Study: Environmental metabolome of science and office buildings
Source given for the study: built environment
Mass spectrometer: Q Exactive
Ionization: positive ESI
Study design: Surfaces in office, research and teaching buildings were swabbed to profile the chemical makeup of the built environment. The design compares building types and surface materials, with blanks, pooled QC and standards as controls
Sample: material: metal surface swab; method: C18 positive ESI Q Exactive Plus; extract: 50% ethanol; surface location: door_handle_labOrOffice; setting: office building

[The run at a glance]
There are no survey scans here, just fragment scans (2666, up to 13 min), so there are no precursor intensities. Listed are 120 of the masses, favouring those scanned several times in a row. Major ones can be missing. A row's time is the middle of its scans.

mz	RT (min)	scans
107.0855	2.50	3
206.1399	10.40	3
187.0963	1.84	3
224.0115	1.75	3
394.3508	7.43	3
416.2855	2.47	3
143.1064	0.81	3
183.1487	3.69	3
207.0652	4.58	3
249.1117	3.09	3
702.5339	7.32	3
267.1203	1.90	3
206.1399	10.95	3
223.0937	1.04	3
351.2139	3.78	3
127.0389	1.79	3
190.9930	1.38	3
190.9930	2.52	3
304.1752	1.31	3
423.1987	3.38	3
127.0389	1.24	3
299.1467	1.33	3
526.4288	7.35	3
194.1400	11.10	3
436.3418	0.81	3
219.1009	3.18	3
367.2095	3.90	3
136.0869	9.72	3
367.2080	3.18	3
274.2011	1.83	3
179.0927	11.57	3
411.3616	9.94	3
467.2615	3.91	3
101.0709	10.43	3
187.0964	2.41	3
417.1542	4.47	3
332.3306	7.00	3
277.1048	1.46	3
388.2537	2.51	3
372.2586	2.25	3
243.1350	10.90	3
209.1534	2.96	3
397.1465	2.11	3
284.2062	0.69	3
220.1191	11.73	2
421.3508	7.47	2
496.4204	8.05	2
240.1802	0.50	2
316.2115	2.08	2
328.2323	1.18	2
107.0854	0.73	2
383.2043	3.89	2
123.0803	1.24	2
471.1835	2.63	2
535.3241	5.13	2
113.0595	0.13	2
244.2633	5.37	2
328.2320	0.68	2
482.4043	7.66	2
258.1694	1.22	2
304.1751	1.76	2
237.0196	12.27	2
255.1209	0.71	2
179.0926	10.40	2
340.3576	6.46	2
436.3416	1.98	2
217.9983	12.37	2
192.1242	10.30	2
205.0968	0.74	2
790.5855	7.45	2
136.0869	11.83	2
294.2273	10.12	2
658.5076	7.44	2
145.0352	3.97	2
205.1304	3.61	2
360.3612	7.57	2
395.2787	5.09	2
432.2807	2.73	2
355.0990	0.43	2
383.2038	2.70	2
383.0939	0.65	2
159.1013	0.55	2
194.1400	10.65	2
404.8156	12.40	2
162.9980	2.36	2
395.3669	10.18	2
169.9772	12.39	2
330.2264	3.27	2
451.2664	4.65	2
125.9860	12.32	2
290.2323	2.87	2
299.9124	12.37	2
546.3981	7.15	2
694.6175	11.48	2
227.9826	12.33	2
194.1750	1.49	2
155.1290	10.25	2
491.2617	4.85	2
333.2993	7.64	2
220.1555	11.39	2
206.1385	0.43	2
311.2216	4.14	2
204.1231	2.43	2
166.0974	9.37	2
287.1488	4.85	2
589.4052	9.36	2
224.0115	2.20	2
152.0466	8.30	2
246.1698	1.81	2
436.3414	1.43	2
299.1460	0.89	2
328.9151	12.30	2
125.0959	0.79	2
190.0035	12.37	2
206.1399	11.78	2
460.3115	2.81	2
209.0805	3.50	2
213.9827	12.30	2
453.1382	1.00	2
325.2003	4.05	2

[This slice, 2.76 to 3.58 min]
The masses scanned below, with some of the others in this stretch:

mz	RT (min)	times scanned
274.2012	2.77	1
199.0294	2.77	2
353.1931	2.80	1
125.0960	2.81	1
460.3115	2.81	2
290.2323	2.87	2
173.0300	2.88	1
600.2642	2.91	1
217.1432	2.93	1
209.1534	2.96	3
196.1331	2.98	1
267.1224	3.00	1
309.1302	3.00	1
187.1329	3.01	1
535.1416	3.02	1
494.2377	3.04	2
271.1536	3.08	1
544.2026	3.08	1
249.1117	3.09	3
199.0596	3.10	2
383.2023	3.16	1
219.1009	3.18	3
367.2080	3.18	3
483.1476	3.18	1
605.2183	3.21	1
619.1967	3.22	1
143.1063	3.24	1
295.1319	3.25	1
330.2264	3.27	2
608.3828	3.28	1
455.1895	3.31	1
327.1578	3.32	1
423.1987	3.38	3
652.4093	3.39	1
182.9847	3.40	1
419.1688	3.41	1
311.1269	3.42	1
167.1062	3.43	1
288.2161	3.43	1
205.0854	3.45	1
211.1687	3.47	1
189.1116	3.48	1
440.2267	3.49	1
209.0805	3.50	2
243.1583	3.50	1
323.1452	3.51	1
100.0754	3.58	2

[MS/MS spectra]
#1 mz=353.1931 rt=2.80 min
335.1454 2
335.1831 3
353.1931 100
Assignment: The ion is C17H30NaO6+. Estimated probability 0.93.

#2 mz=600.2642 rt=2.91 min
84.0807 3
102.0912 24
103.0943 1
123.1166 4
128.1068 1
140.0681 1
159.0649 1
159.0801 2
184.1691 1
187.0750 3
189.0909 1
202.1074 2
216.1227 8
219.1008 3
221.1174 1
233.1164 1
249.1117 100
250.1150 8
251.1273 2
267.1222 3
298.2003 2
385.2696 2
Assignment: Assigned ions: 249.1117 C14H17O4+, 216.1227 C10H18NO4+. The ion is C28H42NO13+. Estimated probability 1.00.

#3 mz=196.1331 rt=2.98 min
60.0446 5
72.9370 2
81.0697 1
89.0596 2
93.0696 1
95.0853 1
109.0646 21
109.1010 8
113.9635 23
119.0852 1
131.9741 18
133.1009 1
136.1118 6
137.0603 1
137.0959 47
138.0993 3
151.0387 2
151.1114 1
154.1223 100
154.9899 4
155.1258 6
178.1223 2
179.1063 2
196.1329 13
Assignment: The ion is C11H18NO2+. Estimated probability 0.99.

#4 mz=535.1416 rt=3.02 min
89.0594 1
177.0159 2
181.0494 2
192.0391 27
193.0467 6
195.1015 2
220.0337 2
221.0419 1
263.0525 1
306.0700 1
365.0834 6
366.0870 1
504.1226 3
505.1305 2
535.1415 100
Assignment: Fragments: 365.0834 C15H18NaO9+, 195.1015 C11H15O3+, 193.0467 C8H10NaO4+, 177.0159 C7H6NaO4+. [M+Na]+ of C23H28O13; a weak lead is COc1cc(C(=O)OCC2OC(Oc3c(OC)cc(O)cc3OC)C(O)C(O)C2O)cc(OC)c1O or something close to it. Estimated probability 0.52. Likely class: Tannins.
Chance of each structure for C23H28O13 [M+Na]+:
0.19 COc1cc(C(=O)OCC2OC(Oc3c(OC)cc(O)cc3OC)C(O)C(O)C2O)cc(OC)c1O
0.09 COc1cc(C(=O)OCC2OC(Oc3cc(O)c(OC)c(OC)c3)C(O)C(O)C2O)cc(OC)c1O
0.06 COc1cc(OC2OC(COC(=O)c3cc(OC)c(O)c(OC)c3)C(O)C(O)C2O)cc(OC)c1O (in silico)
0.66 other

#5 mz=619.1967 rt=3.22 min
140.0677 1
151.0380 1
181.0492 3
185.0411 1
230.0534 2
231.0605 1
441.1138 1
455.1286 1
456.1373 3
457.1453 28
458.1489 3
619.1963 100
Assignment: Peaks explained: 457.1453 C22H26NaO9+, 181.0492 C9H9O4+. Likely formula C28H36O14 ([M+Na]+, ion C28H36NaO14+). Estimated probability 0.98.
Chance of each structure for C28H36O14 [M+Na]+:
0.16 COc1cc(C(=O)C2COC(c3cc(OC)c(OC4OC(CO)C(O)C(O)C4O)c(OC)c3)C2CO)cc(OC)c1O
0.06 COc1cc(C=CCO)cc(OC)c1OC(CO)C(=O)c1cc(OC)c(OC2OC(CO)C(O)C(O)C2O)c(OC)c1 (in silico)
0.78 other

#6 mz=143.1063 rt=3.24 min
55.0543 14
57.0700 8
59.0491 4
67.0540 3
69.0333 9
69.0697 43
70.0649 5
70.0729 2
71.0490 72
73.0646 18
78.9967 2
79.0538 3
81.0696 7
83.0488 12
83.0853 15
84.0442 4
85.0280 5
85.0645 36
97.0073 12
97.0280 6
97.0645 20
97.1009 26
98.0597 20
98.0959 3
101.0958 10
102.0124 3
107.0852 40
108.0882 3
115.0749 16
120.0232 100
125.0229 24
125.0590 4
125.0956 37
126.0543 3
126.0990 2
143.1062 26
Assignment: Losses from the precursor: H2O to 125.0956, 2 H2O to 107.0852, CH2O2 to 97.1009, C2H6O to 97.0645. Assigned product ions: 125.0956 C8H13O+, 107.0852 C8H11+, 97.1009 C7H13+, 85.0645 C5H9O+, 71.0490 C4H7O+, 69.0697 C5H9+. The ion is C8H15O2+. Estimated probability 1.00.

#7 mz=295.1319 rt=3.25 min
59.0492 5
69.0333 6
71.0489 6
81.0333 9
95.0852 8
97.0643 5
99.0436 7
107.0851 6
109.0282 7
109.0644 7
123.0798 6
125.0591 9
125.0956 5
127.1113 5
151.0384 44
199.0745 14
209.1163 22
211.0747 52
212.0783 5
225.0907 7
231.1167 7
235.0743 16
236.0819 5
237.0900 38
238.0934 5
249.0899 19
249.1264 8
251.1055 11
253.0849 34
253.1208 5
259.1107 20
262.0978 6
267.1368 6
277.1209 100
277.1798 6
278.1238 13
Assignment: Losses from the precursor: H2O to 277.1209, 2 H2O to 259.1107, C3H6 to 253.0849, C2H6O to 249.0899. Fragments: 277.1209 C19H17O2+, 211.0747 C14H11O2+, 151.0384 C8H7O3+. Likely formula C19H18O3 ([M+H]+, ion C19H19O3+). Estimated probability 0.89.
Chance of each structure for C19H18O3 [M+H]+:
0.13 O=C1C=CCCc2ccc(O)c(c2)-c2cc(ccc2O)CC1
0.07 O=C1C=CCCCc2ccc(O)c(c2)-c2cc(ccc2O)C1
0.04 O=C1C=CCc2ccc(O)c(c2)-c2cc(ccc2O)CCC1
0.76 other

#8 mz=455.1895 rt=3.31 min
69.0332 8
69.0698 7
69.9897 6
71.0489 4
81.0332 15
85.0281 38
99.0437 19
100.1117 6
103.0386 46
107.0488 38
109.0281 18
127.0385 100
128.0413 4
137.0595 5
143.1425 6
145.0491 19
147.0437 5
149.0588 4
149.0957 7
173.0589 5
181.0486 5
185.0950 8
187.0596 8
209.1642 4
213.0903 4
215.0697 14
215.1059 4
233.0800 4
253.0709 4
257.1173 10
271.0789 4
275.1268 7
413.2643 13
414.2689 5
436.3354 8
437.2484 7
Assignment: Assigned ions: 127.0385 C6H7O3+, 103.0386 C4H7O3+. Likely formula C22H30O10 ([M+H]+, ion C22H31O10+). Estimated probability 0.91. Likely class: Saccharolipids.

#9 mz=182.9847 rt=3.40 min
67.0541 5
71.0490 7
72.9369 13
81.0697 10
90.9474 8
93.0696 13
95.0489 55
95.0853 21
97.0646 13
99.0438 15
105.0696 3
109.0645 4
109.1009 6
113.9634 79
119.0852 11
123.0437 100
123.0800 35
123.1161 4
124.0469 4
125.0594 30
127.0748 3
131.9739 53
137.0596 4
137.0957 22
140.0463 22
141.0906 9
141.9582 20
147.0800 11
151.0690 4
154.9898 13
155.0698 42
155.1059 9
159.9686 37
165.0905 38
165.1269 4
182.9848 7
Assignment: Likely iron adduct ion: FeC5H7N2O2+. This scan alone may not settle the call. Estimated probability 0.86.

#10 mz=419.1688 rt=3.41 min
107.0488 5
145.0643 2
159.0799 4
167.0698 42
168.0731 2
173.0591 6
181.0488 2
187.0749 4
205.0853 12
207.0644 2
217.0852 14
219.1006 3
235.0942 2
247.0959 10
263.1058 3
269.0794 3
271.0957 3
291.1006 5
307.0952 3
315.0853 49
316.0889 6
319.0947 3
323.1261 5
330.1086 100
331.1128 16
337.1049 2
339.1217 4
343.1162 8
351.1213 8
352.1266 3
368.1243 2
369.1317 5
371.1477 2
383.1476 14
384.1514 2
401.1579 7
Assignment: Losses from the precursor: 2 H2O to 383.1476. Fragments: 383.1476 C22H23O6+, 315.0853 C17H15O6+, 247.0959 C14H15O4+, 217.0852 C13H13O3+, 205.0853 C12H13O3+, 167.0698 C9H11O3+. [M+H]+ of C22H26O8; probably syringaresinol, COc1cc(C2OCC3C(c4cc(OC)c(O)c(OC)c4)OCC23)cc(OC)c1O or a near isomer. Estimated probability 0.80.
Chance of each structure for C22H26O8 [M+H]+:
0.43 syringaresinol, COc1cc(C2OCC3C(c4cc(OC)c(O)c(OC)c4)OCC23)cc(OC)c1O
0.57 other

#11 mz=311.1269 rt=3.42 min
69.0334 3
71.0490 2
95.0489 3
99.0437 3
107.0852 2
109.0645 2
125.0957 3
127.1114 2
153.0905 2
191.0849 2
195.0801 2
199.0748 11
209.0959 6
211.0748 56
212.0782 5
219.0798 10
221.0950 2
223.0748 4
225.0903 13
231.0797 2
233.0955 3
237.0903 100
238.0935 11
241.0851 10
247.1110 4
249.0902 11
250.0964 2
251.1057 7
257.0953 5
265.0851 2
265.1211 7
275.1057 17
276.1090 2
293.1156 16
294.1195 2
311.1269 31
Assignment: Losses from the precursor: H2O to 293.1156, 2 H2O to 275.1057. Fragment formulas: 293.1156 C19H17O3+, 275.1057 C19H15O2+, 249.0902 C17H13O2+, 237.0903 C16H13O2+, 225.0903 C15H13O2+, 211.0748 C14H11O2+. Likely formula C19H18O4 ([M+H]+, ion C19H19O4+). Estimated probability 0.86.
Chance of each structure for C19H18O4 [M+H]+:
0.18 O=C1CCc2ccc(O)c(c2)-c2cc(ccc2O)CCC2OC12
0.07 O=C1C=CCCc2ccc(O)c(c2)-c2cc(ccc2O)CC1O
0.05 O=C1Cc2ccc(O)c(c2)-c2cc(ccc2O)CCCC2OC12
0.03 O=C1C=CC(O)Cc2ccc(O)c(c2)-c2cc(ccc2O)CC1
0.67 other

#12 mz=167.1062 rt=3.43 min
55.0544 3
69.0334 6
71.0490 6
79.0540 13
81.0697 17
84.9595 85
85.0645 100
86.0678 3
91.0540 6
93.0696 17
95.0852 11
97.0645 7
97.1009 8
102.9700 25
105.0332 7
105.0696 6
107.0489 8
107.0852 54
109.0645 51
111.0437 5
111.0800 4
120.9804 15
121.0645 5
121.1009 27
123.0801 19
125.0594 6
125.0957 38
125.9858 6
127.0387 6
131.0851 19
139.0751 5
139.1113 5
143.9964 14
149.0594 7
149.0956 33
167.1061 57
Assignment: Losses from the precursor: H2O to 149.0956, C2H2O to 125.0957, CH2O2 to 121.1009, C2H4O2 to 107.0852. Assigned product ions: 109.0645 C7H9O+, 107.0852 C8H11+, 85.0645 C5H9O+. Likely formula C10H14O2 ([M+H]+, ion C10H15O2+). Estimated probability 0.82.

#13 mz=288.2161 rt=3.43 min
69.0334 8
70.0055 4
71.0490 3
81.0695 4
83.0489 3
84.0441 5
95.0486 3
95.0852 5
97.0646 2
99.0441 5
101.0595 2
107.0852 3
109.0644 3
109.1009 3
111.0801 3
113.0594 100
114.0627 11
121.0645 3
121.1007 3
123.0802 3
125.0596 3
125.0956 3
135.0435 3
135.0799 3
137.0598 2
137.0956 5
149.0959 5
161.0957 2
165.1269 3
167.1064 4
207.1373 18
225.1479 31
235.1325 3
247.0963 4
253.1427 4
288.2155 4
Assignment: Fragment formulas: 225.1479 C13H21O3+, 207.1373 C13H19O2+, 137.0956 C9H13O+, 113.0594 C6H9O2+, 99.0441 C5H7O2+, 69.0334 C4H5O+. Likely formula C15H26O4 ([M+NH4]+, ion C15H30NO4+). Estimated probability 0.80.

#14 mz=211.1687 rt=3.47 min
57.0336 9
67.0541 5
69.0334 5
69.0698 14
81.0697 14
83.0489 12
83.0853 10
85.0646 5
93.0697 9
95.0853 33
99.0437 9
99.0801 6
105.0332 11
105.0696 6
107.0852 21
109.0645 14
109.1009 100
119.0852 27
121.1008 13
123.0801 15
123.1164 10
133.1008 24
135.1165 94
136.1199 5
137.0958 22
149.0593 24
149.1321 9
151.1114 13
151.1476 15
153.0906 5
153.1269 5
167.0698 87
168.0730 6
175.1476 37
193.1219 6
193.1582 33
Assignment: Losses from the precursor: H2O to 193.1582, 2 H2O to 175.1476, C2H4O2 to 151.1476. Peaks explained: 135.1165 C10H15+, 109.1009 C8H13+. Likely formula C13H22O2 ([M+H]+, ion C13H23O2+). Estimated probability 0.82.

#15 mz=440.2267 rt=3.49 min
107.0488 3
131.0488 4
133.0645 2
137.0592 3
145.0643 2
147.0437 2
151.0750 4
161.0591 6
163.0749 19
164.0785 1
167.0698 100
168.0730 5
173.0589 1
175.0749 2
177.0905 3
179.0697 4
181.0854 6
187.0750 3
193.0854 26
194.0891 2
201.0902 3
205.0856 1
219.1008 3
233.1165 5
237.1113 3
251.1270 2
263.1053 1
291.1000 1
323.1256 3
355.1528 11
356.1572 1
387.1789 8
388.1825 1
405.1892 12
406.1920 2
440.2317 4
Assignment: Losses from the precursor: H2O + NH3 to 405.1892. Peaks explained: 193.0854 C11H13O3+, 167.0698 C9H11O3+. Tentatively 5,5'-Dimethoxysecoisolariciresinol, COc1cc(CC(CO)C(CO)Cc2cc(OC)c(O)c(OC)c2)cc(OC)c1O (C22H30O8, [M+NH4]+). Estimated probability 0.54. Likely class: Dibenzylbutane lignans.
Chance of each structure for C22H30O8 [M+NH4]+:
0.54 5,5'-Dimethoxysecoisolariciresinol, COc1cc(CC(CO)C(CO)Cc2cc(OC)c(O)c(OC)c2)cc(OC)c1O
0.46 other

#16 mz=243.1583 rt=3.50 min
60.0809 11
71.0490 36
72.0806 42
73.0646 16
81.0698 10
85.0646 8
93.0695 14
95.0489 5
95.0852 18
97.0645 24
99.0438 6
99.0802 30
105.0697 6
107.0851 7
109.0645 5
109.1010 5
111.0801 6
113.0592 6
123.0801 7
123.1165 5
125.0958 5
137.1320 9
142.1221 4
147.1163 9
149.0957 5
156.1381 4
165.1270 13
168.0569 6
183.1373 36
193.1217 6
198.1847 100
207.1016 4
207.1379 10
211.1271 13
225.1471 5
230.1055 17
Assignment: Losses from the precursor: 2 H2O to 207.1379, C2H4O2 to 183.1373. Peaks explained: 183.1373 C11H19O2+, 99.0802 C6H11O+, 71.0490 C4H7O+. Likely formula C13H22O4 ([M+H]+, ion C13H23O4+). Estimated probability 0.91.

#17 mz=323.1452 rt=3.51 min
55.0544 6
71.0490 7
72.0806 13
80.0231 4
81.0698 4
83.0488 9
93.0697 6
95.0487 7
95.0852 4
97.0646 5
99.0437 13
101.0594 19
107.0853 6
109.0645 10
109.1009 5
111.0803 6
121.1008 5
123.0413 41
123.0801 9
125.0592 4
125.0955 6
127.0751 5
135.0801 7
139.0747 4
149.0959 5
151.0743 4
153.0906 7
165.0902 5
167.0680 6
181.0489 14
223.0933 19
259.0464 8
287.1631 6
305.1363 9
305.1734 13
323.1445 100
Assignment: Fragment formulas: 223.0933 C10H16NaO4+, 181.0489 C9H9O4+, 123.0413 C5H8NaO2+, 109.0645 C7H9O+, 101.0594 C5H9O2+, 99.0437 C5H7O2+. Likely formula C15H24O6 ([M+Na]+, ion C15H24NaO6+). Estimated probability 0.89.

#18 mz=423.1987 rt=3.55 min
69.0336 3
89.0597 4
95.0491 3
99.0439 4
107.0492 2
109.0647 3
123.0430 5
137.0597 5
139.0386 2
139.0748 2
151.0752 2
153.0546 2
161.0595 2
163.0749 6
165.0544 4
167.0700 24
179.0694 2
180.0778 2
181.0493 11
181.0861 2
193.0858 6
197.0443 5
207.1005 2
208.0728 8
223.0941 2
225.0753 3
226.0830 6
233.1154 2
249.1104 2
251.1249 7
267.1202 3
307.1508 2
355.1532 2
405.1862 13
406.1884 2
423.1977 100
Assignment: Fragments with one fitting formula: 109.0647 C7H9O+, 99.0439 C5H7O2+, 95.0491 C6H7O+, 89.0597 C4H9O2+, 69.0336 C4H5O+. Ranked ion formulas (unconfirmed): C20H32NaO8+ 0.39.

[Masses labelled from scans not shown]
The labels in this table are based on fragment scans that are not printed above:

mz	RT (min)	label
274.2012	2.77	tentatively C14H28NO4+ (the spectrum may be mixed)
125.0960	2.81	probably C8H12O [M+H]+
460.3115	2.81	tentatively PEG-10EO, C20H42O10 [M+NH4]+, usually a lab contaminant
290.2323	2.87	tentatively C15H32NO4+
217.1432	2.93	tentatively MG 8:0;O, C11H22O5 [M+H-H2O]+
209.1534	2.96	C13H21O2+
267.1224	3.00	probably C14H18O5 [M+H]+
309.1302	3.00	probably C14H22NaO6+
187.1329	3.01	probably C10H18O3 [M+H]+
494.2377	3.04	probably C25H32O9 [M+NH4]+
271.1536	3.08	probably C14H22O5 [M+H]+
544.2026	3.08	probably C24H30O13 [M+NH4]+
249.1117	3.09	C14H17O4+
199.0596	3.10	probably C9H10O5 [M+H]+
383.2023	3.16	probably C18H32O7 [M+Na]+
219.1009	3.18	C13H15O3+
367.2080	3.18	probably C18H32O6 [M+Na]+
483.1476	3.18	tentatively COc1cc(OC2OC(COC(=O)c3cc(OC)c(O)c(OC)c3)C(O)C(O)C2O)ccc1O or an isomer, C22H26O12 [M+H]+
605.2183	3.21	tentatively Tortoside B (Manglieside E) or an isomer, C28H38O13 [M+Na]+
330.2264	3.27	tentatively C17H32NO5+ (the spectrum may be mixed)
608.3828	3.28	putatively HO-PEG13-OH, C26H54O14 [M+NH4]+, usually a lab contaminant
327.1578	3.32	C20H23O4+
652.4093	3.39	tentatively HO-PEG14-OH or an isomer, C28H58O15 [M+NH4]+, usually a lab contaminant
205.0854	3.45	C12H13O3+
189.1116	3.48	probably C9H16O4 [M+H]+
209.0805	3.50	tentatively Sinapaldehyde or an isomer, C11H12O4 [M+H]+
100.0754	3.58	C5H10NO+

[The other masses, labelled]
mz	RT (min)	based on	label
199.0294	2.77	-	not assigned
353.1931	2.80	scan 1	C17H30NaO6+
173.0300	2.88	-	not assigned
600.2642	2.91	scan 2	C28H42NO13+
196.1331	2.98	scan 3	C11H18NO2+
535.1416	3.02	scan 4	tentatively COc1cc(C(=O)OCC2OC(Oc3c(OC)cc(O)cc3OC)C(O)C(O)C2O)cc(OC)c1O or an isomer, C23H28O13 [M+Na]+
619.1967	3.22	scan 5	probably C28H36O14 [M+Na]+
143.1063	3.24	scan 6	C8H15O2+
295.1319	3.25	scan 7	probably C19H18O3 [M+H]+
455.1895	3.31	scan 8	probably C22H30O10 [M+H]+
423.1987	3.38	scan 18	not assigned
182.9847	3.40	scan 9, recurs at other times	probably an iron adduct ion (perhaps background, or a peak's tail)
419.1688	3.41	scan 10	likely syringaresinol or an isomer, C22H26O8 [M+H]+
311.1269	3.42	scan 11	probably C19H18O4 [M+H]+
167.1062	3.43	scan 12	probably C10H14O2 [M+H]+
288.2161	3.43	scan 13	probably C15H26O4 [M+NH4]+
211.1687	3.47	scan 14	probably C13H22O2 [M+H]+
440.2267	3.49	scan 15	tentatively 5,5'-Dimethoxysecoisolariciresinol, C22H30O8 [M+NH4]+
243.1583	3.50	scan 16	probably C13H22O4 [M+H]+
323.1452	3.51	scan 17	probably C15H24O6 [M+Na]+